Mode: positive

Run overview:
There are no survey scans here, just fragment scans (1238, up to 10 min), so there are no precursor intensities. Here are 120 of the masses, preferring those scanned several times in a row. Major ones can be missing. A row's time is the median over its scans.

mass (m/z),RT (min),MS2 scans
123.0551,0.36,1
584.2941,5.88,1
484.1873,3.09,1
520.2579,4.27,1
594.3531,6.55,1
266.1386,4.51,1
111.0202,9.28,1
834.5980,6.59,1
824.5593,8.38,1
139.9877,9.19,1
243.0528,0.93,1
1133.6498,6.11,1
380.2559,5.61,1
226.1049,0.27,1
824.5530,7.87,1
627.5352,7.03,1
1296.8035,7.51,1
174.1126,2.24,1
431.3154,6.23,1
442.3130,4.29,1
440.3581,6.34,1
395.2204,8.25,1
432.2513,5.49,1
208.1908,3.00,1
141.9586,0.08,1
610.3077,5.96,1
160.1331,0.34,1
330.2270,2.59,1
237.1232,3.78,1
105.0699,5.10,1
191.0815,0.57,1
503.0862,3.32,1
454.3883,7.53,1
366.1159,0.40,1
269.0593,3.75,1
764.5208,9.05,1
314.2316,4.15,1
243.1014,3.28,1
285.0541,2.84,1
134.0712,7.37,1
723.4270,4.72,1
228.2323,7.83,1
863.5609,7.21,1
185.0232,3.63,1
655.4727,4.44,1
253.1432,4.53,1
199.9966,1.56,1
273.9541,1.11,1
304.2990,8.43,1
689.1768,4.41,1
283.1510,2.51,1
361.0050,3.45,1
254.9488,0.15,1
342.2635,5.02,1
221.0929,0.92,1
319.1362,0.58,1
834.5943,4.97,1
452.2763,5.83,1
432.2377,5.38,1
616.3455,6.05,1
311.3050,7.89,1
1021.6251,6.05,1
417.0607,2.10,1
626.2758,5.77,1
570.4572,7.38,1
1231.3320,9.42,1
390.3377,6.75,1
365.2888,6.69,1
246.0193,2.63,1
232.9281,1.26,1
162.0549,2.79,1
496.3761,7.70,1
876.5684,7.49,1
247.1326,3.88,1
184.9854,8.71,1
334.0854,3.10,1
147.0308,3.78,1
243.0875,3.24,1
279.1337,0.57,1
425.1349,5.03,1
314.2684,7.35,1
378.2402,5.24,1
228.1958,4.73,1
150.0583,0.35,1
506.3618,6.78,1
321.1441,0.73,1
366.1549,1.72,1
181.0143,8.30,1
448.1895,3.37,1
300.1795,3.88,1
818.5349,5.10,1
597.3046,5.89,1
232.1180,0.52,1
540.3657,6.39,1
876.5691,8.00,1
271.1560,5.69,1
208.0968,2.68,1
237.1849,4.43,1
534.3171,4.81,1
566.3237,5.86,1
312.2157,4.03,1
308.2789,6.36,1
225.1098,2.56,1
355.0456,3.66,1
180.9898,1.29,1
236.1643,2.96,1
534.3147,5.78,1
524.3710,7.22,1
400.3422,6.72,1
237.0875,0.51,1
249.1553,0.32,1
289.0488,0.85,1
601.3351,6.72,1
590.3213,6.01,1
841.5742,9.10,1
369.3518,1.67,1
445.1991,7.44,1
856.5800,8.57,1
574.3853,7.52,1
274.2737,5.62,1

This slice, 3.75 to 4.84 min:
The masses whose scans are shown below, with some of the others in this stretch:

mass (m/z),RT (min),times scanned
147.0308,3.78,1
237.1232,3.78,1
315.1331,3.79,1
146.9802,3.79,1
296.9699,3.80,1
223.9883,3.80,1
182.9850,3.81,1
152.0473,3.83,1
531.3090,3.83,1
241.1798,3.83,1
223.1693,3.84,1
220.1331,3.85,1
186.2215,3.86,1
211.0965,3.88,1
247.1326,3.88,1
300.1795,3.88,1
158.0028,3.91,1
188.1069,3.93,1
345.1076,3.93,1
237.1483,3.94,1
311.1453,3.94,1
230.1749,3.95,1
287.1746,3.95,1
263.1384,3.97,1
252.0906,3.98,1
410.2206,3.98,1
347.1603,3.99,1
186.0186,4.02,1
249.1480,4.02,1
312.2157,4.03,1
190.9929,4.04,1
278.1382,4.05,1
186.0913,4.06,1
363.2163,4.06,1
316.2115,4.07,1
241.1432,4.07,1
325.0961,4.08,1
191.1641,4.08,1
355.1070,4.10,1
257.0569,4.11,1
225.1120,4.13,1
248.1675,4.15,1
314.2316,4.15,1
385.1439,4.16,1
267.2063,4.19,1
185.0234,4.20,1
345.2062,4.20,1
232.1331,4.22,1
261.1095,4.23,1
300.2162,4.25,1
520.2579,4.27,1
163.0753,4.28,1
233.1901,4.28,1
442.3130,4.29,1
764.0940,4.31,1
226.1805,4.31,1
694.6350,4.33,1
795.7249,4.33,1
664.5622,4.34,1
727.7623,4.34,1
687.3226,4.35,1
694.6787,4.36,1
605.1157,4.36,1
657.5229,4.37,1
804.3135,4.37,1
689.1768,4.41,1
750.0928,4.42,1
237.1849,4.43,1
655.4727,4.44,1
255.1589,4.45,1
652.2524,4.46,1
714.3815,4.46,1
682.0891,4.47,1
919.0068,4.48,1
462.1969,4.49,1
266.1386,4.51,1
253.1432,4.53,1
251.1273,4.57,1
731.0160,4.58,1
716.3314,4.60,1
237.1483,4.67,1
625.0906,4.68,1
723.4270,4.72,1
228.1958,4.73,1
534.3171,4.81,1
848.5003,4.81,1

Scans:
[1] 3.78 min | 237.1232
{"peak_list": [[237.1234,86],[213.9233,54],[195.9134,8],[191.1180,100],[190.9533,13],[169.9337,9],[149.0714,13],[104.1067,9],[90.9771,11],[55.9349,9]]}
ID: Best ion formula, uncertain: C12H17N2O3+. Confidence 0.86.
Assigned peaks: 237.1234 C12H17N2O3+ precursor | 191.1180 C11H15N2O+ loss of CH2O2 | 149.0714 C8H9N2O+ loss of C4H8O2
Chance of each structure for C12H16N2O3 [M+H]+: 4-methyl-2-(pyridine-3-carbonylamino)pentanoic acid, CC(C)CC(NC(=O)c1cccnc1)C(=O)O 39% | C=C(CC(=O)O)c1cnc(CC(C)C)c(=O)[nH]1 (in silico) 3% | other 58%

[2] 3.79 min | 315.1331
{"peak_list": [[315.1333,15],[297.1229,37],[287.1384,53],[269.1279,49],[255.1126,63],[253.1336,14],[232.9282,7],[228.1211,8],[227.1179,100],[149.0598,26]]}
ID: C17H19N2O4+; most likely C17H18N2O4 as [M+H]+. No structure assigned. Confidence 0.84.
Assigned peaks: 315.1333 C17H19N2O4+ precursor | 297.1229 C17H17N2O3+ loss of H2O | 287.1384 C16H19N2O3+ loss of CO | 269.1279 C16H17N2O2+ loss of CH2O2 | 255.1126 C15H15N2O2+ loss of C2H4O2 | 253.1336 C16H17N2O+ loss of CH2O3 | 227.1179 C14H15N2O+ loss of C3H4O3 | 149.0598 C9H9O2+
Chance of each structure for C17H18N2O4 [M+H]+: C=CC1=C(C)C(=O)NC1=Cc1[nH]c(C=O)c(CCC(=O)O)c1C 20% | C=CC1=C(C)C(=Cc2[nH]c(C=O)c(CCC(=O)O)c2C)NC1=O 9% | other 71%

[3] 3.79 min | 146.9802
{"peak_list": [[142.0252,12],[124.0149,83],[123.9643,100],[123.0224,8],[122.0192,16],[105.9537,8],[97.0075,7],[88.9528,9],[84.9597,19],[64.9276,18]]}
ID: Reads as inorganic or metal-containing ion. This scan alone may not settle the call. Confidence 0.78.

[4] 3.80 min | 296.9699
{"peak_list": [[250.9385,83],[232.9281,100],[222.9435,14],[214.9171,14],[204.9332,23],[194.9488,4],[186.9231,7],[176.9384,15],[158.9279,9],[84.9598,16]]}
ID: Reads as inorganic or metal-containing ion. Confidence 0.80.

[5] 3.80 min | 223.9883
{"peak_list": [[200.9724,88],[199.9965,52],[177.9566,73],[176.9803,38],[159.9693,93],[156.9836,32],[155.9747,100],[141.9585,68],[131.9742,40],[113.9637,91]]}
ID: Reads as inorganic or metal-containing ion. Confidence 0.80.

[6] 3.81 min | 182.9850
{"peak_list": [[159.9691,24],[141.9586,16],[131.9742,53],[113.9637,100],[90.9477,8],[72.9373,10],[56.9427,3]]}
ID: Reads as inorganic or metal-containing ion. Confidence 0.80.

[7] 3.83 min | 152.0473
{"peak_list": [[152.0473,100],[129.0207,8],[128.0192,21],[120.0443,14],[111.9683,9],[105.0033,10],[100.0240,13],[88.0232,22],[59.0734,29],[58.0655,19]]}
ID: Best ion formula, uncertain: C6H11KNO+. This ion alone may not settle the call.

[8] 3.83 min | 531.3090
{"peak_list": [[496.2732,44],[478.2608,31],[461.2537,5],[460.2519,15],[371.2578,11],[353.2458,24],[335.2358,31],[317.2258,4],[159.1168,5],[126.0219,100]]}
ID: C26H47N2O7S+; most likely C26H43NO7S as [M+NH4]+. No structure assigned. Confidence 0.97. Class: Steroids and steroid derivatives.
Assigned peaks: 496.2732 C26H42NO6S+ loss of H2O + NH3 | 478.2608 C26H40NO5S+ loss of 2 H2O + NH3 | 460.2519 C26H38NO4S+ | 371.2578 C24H35O3+ | 353.2458 C16H37N2O4S+ | 159.1168 C12H15+ | 126.0219 C2H8NO3S+
Chance of each structure for C26H43NO7S [M+NH4]+: CC(CCC(=O)NCCS(=O)(=O)O)C1CCC2C3C(=O)C(O)C4CC(O)CCC4(C)C3CCC12C (in silico) 14% | 7-oxo-taurodeoxycholate, CC(CCC(=O)NCCS(=O)(=O)O)C1CCC2C3C(=O)CC4CC(O)CCC4(C)C3CC(O)C12C 14% | other 72%

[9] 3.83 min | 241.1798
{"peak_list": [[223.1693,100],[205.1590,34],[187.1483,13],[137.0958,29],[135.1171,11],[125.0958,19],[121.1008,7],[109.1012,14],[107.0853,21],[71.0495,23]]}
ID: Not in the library, but it fragments like FA 18:2;O offset by -56.0626 = -C4H8. (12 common, 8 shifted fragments) That gives C14H24O3 ([M+H]+). The scaffold is a hypothesis.
Assigned peaks: 223.1693 C14H23O2+ loss of H2O | 205.1590 C14H21O+ loss of 2 H2O | 187.1483 C14H19+ loss of 3 H2O | 135.1171 C10H15+ | 125.0958 C8H13O+ | 121.1008 C9H13+ | 109.1012 C8H13+ | 107.0853 C8H11+ | 71.0495 C4H7O+

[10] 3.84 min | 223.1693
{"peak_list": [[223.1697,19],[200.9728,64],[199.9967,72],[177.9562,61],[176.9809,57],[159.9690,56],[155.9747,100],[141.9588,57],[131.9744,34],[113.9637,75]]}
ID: Composition C14H23O2+; not identified further. This ion alone may not settle the call. Much of the strong signal is not assigned to this ion.

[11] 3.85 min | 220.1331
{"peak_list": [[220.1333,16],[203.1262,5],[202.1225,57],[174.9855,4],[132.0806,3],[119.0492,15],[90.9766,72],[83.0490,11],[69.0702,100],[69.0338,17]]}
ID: C13H18NO2+; most likely C13H17NO2 as [M+H]+. No structure assigned. Confidence 0.73.
Assigned peaks: 220.1333 C13H18NO2+ precursor | 202.1225 C13H16NO+ loss of H2O | 119.0492 C8H7O+ | 83.0490 C5H7O+ | 69.0702 C5H9+ | 69.0338 C4H5O+

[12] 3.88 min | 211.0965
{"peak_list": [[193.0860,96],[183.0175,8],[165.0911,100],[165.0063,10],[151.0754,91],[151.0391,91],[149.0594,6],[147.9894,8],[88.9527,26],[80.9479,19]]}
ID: C11H15O4+; most likely C11H14O4 as [M+H]+. No structure assigned. Confidence 0.99. Class: Phenylpropanoic acids.
Assigned peaks: 193.0860 C11H13O3+ loss of H2O | 165.0911 C10H13O2+ loss of CH2O2 | 151.0754 C9H11O2+ loss of C2H4O2 | 151.0391 C8H7O3+ loss of C3H8O | 149.0594 C9H9O2+ loss of C2H6O2

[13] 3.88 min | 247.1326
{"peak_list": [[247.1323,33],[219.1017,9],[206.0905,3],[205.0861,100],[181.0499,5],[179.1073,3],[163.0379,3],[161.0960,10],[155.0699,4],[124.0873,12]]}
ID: Composition C15H19O3+; not identified further. Confidence 1.00.
Assigned peaks: 247.1323 C15H19O3+ precursor | 219.1017 C13H15O3+ loss of C2H4 | 205.0861 C12H13O3+ loss of C3H6 | 161.0960 C11H13O+ loss of C4H6O2 | 155.0699 C8H11O3+ loss of C7H8

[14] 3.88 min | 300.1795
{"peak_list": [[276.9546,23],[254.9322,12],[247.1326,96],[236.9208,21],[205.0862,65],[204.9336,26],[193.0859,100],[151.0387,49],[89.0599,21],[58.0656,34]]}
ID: Best ion formula, uncertain: C15H26NO5+. Confidence 0.72.
Assigned peaks: 247.1326 C15H19O3+ loss of 2 H2O + NH3 | 205.0862 C12H13O3+ | 151.0387 C8H7O3+ | 89.0599 C4H9O2+

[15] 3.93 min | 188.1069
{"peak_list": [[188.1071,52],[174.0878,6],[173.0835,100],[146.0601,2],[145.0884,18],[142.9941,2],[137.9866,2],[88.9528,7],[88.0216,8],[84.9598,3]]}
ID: Best ion formula, uncertain: C12H14NO+. Possibly formed in the source. Confidence 0.58.
Assigned peaks: 188.1071 C12H14NO+ precursor | 173.0835 C11H11NO+• | 145.0884 C10H11N+•

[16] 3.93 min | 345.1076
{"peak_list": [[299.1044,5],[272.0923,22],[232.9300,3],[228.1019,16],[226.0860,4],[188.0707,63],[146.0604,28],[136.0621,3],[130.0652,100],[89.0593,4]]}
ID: C17H17N2O6+; most likely C17H16N2O6 as [M+H]+. No structure assigned. Confidence 0.95.
Assigned peaks: 272.0923 C15H14NO4+ loss of C2H3NO2 | 228.1019 C14H14NO2+ | 188.0707 C11H10NO2+ | 146.0604 C9H8NO+ | 130.0652 C9H8N+

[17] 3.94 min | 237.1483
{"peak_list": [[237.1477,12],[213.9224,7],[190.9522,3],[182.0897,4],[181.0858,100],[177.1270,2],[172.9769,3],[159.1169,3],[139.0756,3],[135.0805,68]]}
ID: Composition C14H21O3+; not identified further. Confidence 1.00.
Assigned peaks: 237.1477 C14H21O3+ precursor | 181.0858 C10H13O3+ loss of C4H8 | 135.0805 C9H11O+

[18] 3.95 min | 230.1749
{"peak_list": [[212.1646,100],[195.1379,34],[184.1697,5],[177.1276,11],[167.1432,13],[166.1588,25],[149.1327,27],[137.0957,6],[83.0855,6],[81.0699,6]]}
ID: C12H24NO3+; most likely C12H23NO3 as [M+H]+. No structure assigned. Confidence 0.96. Class: Fatty Acyls.
Assigned peaks: 212.1646 C12H22NO2+ loss of H2O | 195.1379 C12H19O2+ loss of H2O + NH3 | 184.1697 C11H22NO+ loss of CH2O2 | 177.1276 C12H17O+ loss of 2 H2O + NH3 | 167.1432 C11H19O+ loss of CH5NO2 | 166.1588 C11H20N+ loss of CH2O2 + H2O | 149.1327 C11H17+ | 137.0957 C9H13O+ | 83.0855 C6H11+ | 81.0699 C6H9+
Chance of each structure for C12H23NO3 [M+H]+: 12-amino-12-oxododecanoic acid, NC(=O)CCCCCCCCCCC(=O)O (in silico) 21% | other 79%

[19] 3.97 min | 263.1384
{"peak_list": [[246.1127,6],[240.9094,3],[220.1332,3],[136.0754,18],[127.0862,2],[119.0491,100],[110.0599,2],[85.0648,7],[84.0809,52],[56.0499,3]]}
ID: Precursor ion composition C14H19N2O3+; no structure assigned.
Assigned peaks: 246.1127 C14H16NO3+ loss of NH3 | 136.0754 C8H10NO+ | 119.0491 C8H7O+ | 85.0648 C5H9O+ | 84.0809 C5H10N+

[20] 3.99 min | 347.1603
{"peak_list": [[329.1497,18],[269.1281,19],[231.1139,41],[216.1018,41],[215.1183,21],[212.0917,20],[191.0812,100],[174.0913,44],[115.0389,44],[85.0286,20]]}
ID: Best ion formula, uncertain: C18H23N2O5+. Confidence 0.75.
Assigned peaks: 329.1497 C18H21N2O4+ loss of H2O | 269.1281 C16H17N2O2+ loss of C2H6O3 | 216.1018 C13H14NO2+ | 215.1183 C13H15N2O+ | 212.0917 C10H14NO4+ | 191.0812 C10H11N2O2+ | 174.0913 C11H12NO+ | 115.0389 C5H7O3+ | 85.0286 C4H5O2+

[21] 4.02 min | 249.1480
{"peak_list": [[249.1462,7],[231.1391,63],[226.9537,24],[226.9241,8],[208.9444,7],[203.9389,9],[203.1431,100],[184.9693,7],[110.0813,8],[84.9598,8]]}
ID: Composition C15H21O3+; not identified further. Confidence 0.99.
Assigned peaks: 249.1462 C15H21O3+ precursor | 203.1431 C14H19O+ loss of CH2O2

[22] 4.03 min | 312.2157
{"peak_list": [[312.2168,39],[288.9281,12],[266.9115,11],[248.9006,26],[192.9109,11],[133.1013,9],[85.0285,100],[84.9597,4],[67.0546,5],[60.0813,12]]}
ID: acylcarnitine; CAR 10:2; C17H29NO4; [M+H]+.
Assigned peaks: 312.2168 C17H30NO4+ precursor | 133.1013 C10H13+ | 85.0285 C4H5O2+ | 67.0546 C5H7+ | 60.0813 C3H10N+

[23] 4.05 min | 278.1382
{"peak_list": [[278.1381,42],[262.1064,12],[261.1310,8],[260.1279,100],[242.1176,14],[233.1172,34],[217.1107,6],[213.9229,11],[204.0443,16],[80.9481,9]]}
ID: Best ion formula, uncertain: C15H20NO4+. Confidence 0.62.
Assigned peaks: 278.1381 C15H20NO4+ precursor | 262.1064 C14H16NO4+ loss of CH4 | 260.1279 C15H18NO3+ loss of H2O | 242.1176 C15H16NO2+ loss of 2 H2O | 233.1172 C14H17O3+ loss of CH3NO

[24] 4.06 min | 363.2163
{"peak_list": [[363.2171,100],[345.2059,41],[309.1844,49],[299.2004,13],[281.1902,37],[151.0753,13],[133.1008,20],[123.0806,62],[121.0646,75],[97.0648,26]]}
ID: Composition C21H31O5+; not identified further. Confidence 1.00. Class: Steroids and steroid derivatives.
Assigned peaks: 363.2171 C21H31O5+ precursor | 345.2059 C21H29O4+ loss of H2O | 309.1844 C21H25O2+ loss of 3 H2O | 299.2004 C20H27O2+ loss of CH2O2 + H2O | 281.1902 C20H25O+ | 151.0753 C9H11O2+ | 133.1008 C10H13+ | 123.0806 C8H11O+ | 121.0646 C8H9O+ | 97.0648 C6H9O+

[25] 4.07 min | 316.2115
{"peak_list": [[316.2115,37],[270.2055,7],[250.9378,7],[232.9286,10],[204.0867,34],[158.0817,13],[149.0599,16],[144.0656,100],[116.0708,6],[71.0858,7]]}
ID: C16H30NO5+; most likely C16H29NO5 as [M+H]+. No structure assigned. Confidence 0.97. Class: Carboxylic acids and derivatives.
Assigned peaks: 316.2115 C16H30NO5+ precursor | 270.2055 C15H28NO3+ loss of CH2O2 | 204.0867 C8H14NO5+ | 158.0817 C7H12NO3+ | 149.0599 C9H9O2+ | 144.0656 C6H10NO3+ | 116.0708 C5H10NO2+ | 71.0858 C5H11+

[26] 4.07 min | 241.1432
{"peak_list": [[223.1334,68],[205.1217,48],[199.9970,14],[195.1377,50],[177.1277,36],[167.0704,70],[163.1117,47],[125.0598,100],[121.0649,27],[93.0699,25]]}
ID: C13H21O4+; most likely C13H20O4 as [M+H]+. No structure assigned. Confidence 0.92.
Assigned peaks: 223.1334 C13H19O3+ loss of H2O | 205.1217 C13H17O2+ loss of 2 H2O | 195.1377 C12H19O2+ loss of CH2O2 | 177.1277 C12H17O+ loss of CH2O2 + H2O | 167.0704 C9H11O3+ loss of C4H10O | 163.1117 C11H15O+ loss of C2H6O3 | 125.0598 C7H9O2+ | 121.0649 C8H9O+ | 93.0699 C7H9+

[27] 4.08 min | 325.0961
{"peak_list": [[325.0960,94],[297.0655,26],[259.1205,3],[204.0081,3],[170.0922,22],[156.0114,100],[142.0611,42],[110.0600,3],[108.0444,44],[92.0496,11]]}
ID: C13H17N4O4S+; most likely C13H16N4O4S as [M+H]+. No structure assigned. Confidence 1.00. Class: Benzene and substituted derivatives.
Assigned peaks: 325.0960 C13H17N4O4S+ precursor | 297.0655 C11H13N4O4S+ loss of C2H4 | 170.0922 C7H12N3O2+ | 156.0114 C6H6NO2S+ | 142.0611 C5H8N3O2+ | 108.0444 C6H6NO+ | 92.0496 C6H6N+
Chance of each structure for C13H16N4O4S [M+H]+: CCOc1nc(NS(=O)(=O)c2ccc(N)cc2)cc(OC)n1 (in silico) 9% | CCOc1cc(NS(=O)(=O)c2ccc(N)cc2)nc(OC)n1 (in silico) 5% | CCOc1cc(OC)nc(NS(=O)(=O)c2ccc(N)cc2)n1 (in silico) 3% | other 83%

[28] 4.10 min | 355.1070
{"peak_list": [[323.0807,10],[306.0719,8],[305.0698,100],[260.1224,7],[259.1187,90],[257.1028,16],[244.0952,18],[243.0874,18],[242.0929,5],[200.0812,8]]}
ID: C14H19N4O5S+; most likely C14H18N4O5S as [M+H]+. No structure assigned. Confidence 0.97.
Assigned peaks: 323.0807 C13H15N4O4S+ loss of CH4O | 305.0698 C13H13N4O3S+ | 259.1187 C13H15N4O2+ loss of CH4O3S | 257.1028 C13H13N4O2+ | 244.0952 C12H12N4O2+• | 243.0874 C12H11N4O2+ | 242.0929 C13H12N3O2+ | 200.0812 C11H10N3O+

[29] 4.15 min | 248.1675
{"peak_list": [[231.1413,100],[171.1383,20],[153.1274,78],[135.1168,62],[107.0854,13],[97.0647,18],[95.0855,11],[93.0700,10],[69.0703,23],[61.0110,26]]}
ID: Composition C12H26NO2S+; not identified further. Confidence 0.98.
Assigned peaks: 231.1413 C12H23O2S+ loss of NH3 | 171.1383 C10H19O2+ loss of C2H7NS | 153.1274 C10H17O+ | 135.1168 C10H15+ | 107.0854 C8H11+ | 97.0647 C6H9O+ | 95.0855 C7H11+ | 93.0700 C7H9+ | 69.0703 C5H9+ | 61.0110 C2H5S+

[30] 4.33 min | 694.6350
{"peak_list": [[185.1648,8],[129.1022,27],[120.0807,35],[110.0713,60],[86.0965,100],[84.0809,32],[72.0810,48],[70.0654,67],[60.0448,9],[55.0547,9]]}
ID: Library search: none. No formula scored well. By mass alone: 129.1022 C6H13N2O+, 120.0807 C8H10N+, 110.0713 C5H8N3+, 86.0965 C5H12N+, 84.0809 C5H10N+, 72.0810 C4H10N+, 70.0654 C4H8N+, 60.0448 C2H6NO+, 55.0547 C4H7+. Commonly read as 120.0807 (phenylalanine immonium), 110.0713 (histidine immonium), 86.0965 (leucine or isoleucine immonium), though other structures fit.

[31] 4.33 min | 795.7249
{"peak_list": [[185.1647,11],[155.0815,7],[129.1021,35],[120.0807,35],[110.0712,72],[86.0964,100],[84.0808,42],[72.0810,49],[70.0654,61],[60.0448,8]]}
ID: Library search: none. No formula scored well. By mass alone: 155.0815 C7H11N2O2+, 129.1021 C6H13N2O+, 120.0807 C8H10N+, 110.0712 C5H8N3+, 86.0964 C5H12N+, 84.0808 C5H10N+, 72.0810 C4H10N+, 70.0654 C4H8N+, 60.0448 C2H6NO+. Commonly read as 120.0807 (phenylalanine immonium), 110.0712 (histidine immonium), 86.0964 (leucine or isoleucine immonium), though other structures fit.

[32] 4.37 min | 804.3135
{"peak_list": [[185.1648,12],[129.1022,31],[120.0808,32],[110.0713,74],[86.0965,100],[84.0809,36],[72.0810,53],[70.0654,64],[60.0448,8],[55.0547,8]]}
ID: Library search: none. No formula scored well. By mass alone: 129.1022 C6H13N2O+, 120.0808 C8H10N+, 110.0713 C5H8N3+, 86.0965 C5H12N+, 84.0809 C5H10N+, 72.0810 C4H10N+, 70.0654 C4H8N+, 60.0448 C2H6NO+, 55.0547 C4H7+. Commonly read as 120.0808 (phenylalanine immonium), 110.0713 (histidine immonium), 86.0965 (leucine or isoleucine immonium), though other structures fit.

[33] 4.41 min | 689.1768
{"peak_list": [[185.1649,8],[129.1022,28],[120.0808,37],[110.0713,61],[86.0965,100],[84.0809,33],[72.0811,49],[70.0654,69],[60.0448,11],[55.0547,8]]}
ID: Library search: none. No formula scored well. By mass alone: 129.1022 C6H13N2O+, 120.0808 C8H10N+, 110.0713 C5H8N3+, 86.0965 C5H12N+, 84.0809 C5H10N+, 72.0811 C4H10N+, 70.0654 C4H8N+, 60.0448 C2H6NO+, 55.0547 C4H7+. Commonly read as 120.0808 (phenylalanine immonium), 110.0713 (histidine immonium), 86.0965 (leucine or isoleucine immonium), though other structures fit.

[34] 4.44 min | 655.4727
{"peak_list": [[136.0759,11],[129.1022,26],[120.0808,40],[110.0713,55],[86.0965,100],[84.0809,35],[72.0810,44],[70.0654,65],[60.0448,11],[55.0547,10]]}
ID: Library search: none. No formula scored well. By mass alone: 136.0759 C8H10NO+, 129.1022 C6H13N2O+, 120.0808 C8H10N+, 110.0713 C5H8N3+, 86.0965 C5H12N+, 84.0809 C5H10N+, 72.0810 C4H10N+, 70.0654 C4H8N+, 60.0448 C2H6NO+, 55.0547 C4H7+. Commonly read as 120.0808 (phenylalanine immonium), 110.0713 (histidine immonium), 86.0965 (leucine or isoleucine immonium), though other structures fit.

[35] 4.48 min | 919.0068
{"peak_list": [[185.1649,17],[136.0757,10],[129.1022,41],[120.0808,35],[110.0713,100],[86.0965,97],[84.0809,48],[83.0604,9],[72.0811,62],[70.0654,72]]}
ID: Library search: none. No formula scored well. By mass alone: 136.0757 C8H10NO+, 129.1022 C6H13N2O+, 120.0808 C8H10N+, 110.0713 C5H8N3+, 86.0965 C5H12N+, 84.0809 C5H10N+, 83.0604 C4H7N2+, 72.0811 C4H10N+, 70.0654 C4H8N+. Commonly read as 120.0808 (phenylalanine immonium), 110.0713 (histidine immonium), 86.0965 (leucine or isoleucine immonium), though other structures fit.

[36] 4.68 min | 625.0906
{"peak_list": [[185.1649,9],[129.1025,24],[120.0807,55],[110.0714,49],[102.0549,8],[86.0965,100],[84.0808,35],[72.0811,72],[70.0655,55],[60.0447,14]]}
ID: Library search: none. No formula scored well. By mass alone: 129.1025 C6H13N2O+, 120.0807 C8H10N+, 110.0714 C5H8N3+, 102.0549 C4H8NO2+, 86.0965 C5H12N+, 84.0808 C5H10N+, 72.0811 C4H10N+, 70.0655 C4H8N+, 60.0447 C2H6NO+. Commonly read as 120.0807 (phenylalanine immonium), 110.0714 (histidine immonium), 86.0965 (leucine or isoleucine immonium), though other structures fit.

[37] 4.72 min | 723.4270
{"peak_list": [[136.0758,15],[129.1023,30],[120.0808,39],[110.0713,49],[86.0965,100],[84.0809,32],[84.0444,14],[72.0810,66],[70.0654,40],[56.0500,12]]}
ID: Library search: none. No formula scored well. By mass alone: 136.0758 C8H10NO+, 129.1023 C6H13N2O+, 120.0808 C8H10N+, 110.0713 C5H8N3+, 86.0965 C5H12N+, 84.0809 C5H10N+, 84.0444 C4H6NO+, 72.0810 C4H10N+, 70.0654 C4H8N+, 56.0500 C3H6N+. Commonly read as 120.0808 (phenylalanine immonium), 110.0713 (histidine immonium), 86.0965 (leucine or isoleucine immonium), though other structures fit.

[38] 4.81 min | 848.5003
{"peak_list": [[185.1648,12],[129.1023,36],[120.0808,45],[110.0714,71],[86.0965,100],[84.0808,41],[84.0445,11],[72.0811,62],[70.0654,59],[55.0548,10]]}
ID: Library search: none. No formula scored well. By mass alone: 129.1023 C6H13N2O+, 120.0808 C8H10N+, 110.0714 C5H8N3+, 86.0965 C5H12N+, 84.0808 C5H10N+, 84.0445 C4H6NO+, 72.0811 C4H10N+, 70.0654 C4H8N+, 55.0548 C4H7+. Commonly read as 120.0808 (phenylalanine immonium), 110.0714 (histidine immonium), 84.0808 (lysine or pipecolate immonium), though other structures fit.

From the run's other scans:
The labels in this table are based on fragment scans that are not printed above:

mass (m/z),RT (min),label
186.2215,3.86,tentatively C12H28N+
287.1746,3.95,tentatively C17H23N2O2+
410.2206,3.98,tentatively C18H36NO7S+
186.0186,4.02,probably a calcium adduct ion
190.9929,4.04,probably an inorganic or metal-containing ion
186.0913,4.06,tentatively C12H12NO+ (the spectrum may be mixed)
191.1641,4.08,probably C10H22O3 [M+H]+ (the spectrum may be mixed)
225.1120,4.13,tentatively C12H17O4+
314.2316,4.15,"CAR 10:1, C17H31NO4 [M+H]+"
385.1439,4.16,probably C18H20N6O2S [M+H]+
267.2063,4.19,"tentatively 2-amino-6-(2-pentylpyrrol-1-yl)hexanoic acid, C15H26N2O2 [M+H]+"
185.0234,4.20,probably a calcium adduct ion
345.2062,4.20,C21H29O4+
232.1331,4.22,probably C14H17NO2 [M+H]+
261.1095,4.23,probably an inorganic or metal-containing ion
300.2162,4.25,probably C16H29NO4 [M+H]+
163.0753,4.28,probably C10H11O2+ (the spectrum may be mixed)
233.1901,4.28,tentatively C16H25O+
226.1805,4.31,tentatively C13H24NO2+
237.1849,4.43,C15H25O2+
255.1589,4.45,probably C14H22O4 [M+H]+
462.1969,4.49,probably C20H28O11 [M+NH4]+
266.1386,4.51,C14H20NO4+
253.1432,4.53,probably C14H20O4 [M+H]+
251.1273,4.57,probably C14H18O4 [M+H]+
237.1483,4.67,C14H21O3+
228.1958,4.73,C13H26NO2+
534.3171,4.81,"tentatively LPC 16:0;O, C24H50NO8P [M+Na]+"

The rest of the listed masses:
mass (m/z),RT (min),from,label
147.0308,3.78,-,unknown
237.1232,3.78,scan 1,tentatively C12H17N2O3+
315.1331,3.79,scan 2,probably C17H18N2O4 [M+H]+
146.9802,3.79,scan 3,probably an inorganic or metal-containing ion
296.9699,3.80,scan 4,probably an inorganic or metal-containing ion
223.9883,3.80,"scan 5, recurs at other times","probably an inorganic or metal-containing ion (perhaps background, or a peak's tail)"
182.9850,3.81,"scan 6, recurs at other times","probably an inorganic or metal-containing ion (perhaps background, or a peak's tail)"
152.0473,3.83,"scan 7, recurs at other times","tentatively C6H11KNO+ (perhaps background, or a peak's tail)"
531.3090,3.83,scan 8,probably C26H43NO7S [M+NH4]+
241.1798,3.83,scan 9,probably C14H24O3 [M+H]+
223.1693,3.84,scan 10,probably C14H23O2+ (the spectrum may be mixed)
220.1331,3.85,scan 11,probably C13H17NO2 [M+H]+
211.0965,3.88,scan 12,probably C11H14O4 [M+H]+
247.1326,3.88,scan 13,C15H19O3+
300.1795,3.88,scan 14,tentatively C15H26NO5+
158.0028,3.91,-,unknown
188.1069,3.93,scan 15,tentatively C12H14NO+
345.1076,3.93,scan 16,probably C17H16N2O6 [M+H]+
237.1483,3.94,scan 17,C14H21O3+
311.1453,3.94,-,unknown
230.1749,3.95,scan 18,probably C12H23NO3 [M+H]+
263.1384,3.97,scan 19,C14H19N2O3+
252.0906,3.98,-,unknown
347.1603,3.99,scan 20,tentatively C18H23N2O5+
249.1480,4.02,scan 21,C15H21O3+
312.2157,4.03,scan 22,"CAR 10:2, C17H29NO4 [M+H]+"
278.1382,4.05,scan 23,tentatively C15H20NO4+
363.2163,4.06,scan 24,C21H31O5+
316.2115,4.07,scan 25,probably C16H29NO5 [M+H]+
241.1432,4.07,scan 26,probably C13H20O4 [M+H]+
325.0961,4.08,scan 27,probably C13H16N4O4S [M+H]+
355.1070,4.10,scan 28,probably C14H18N4O5S [M+H]+
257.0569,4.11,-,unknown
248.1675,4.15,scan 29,C12H26NO2S+
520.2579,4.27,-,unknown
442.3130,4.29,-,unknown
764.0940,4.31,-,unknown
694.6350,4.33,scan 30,unknown
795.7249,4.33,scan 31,unknown
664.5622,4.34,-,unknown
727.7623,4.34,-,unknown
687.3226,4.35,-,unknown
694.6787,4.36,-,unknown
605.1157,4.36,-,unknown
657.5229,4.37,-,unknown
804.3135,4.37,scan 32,unknown
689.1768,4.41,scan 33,unknown
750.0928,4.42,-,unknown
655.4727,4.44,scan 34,unknown
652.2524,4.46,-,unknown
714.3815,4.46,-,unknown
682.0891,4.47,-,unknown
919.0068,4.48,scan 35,unknown
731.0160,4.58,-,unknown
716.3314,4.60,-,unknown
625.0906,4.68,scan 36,unknown
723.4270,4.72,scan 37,unknown
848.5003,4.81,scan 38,unknown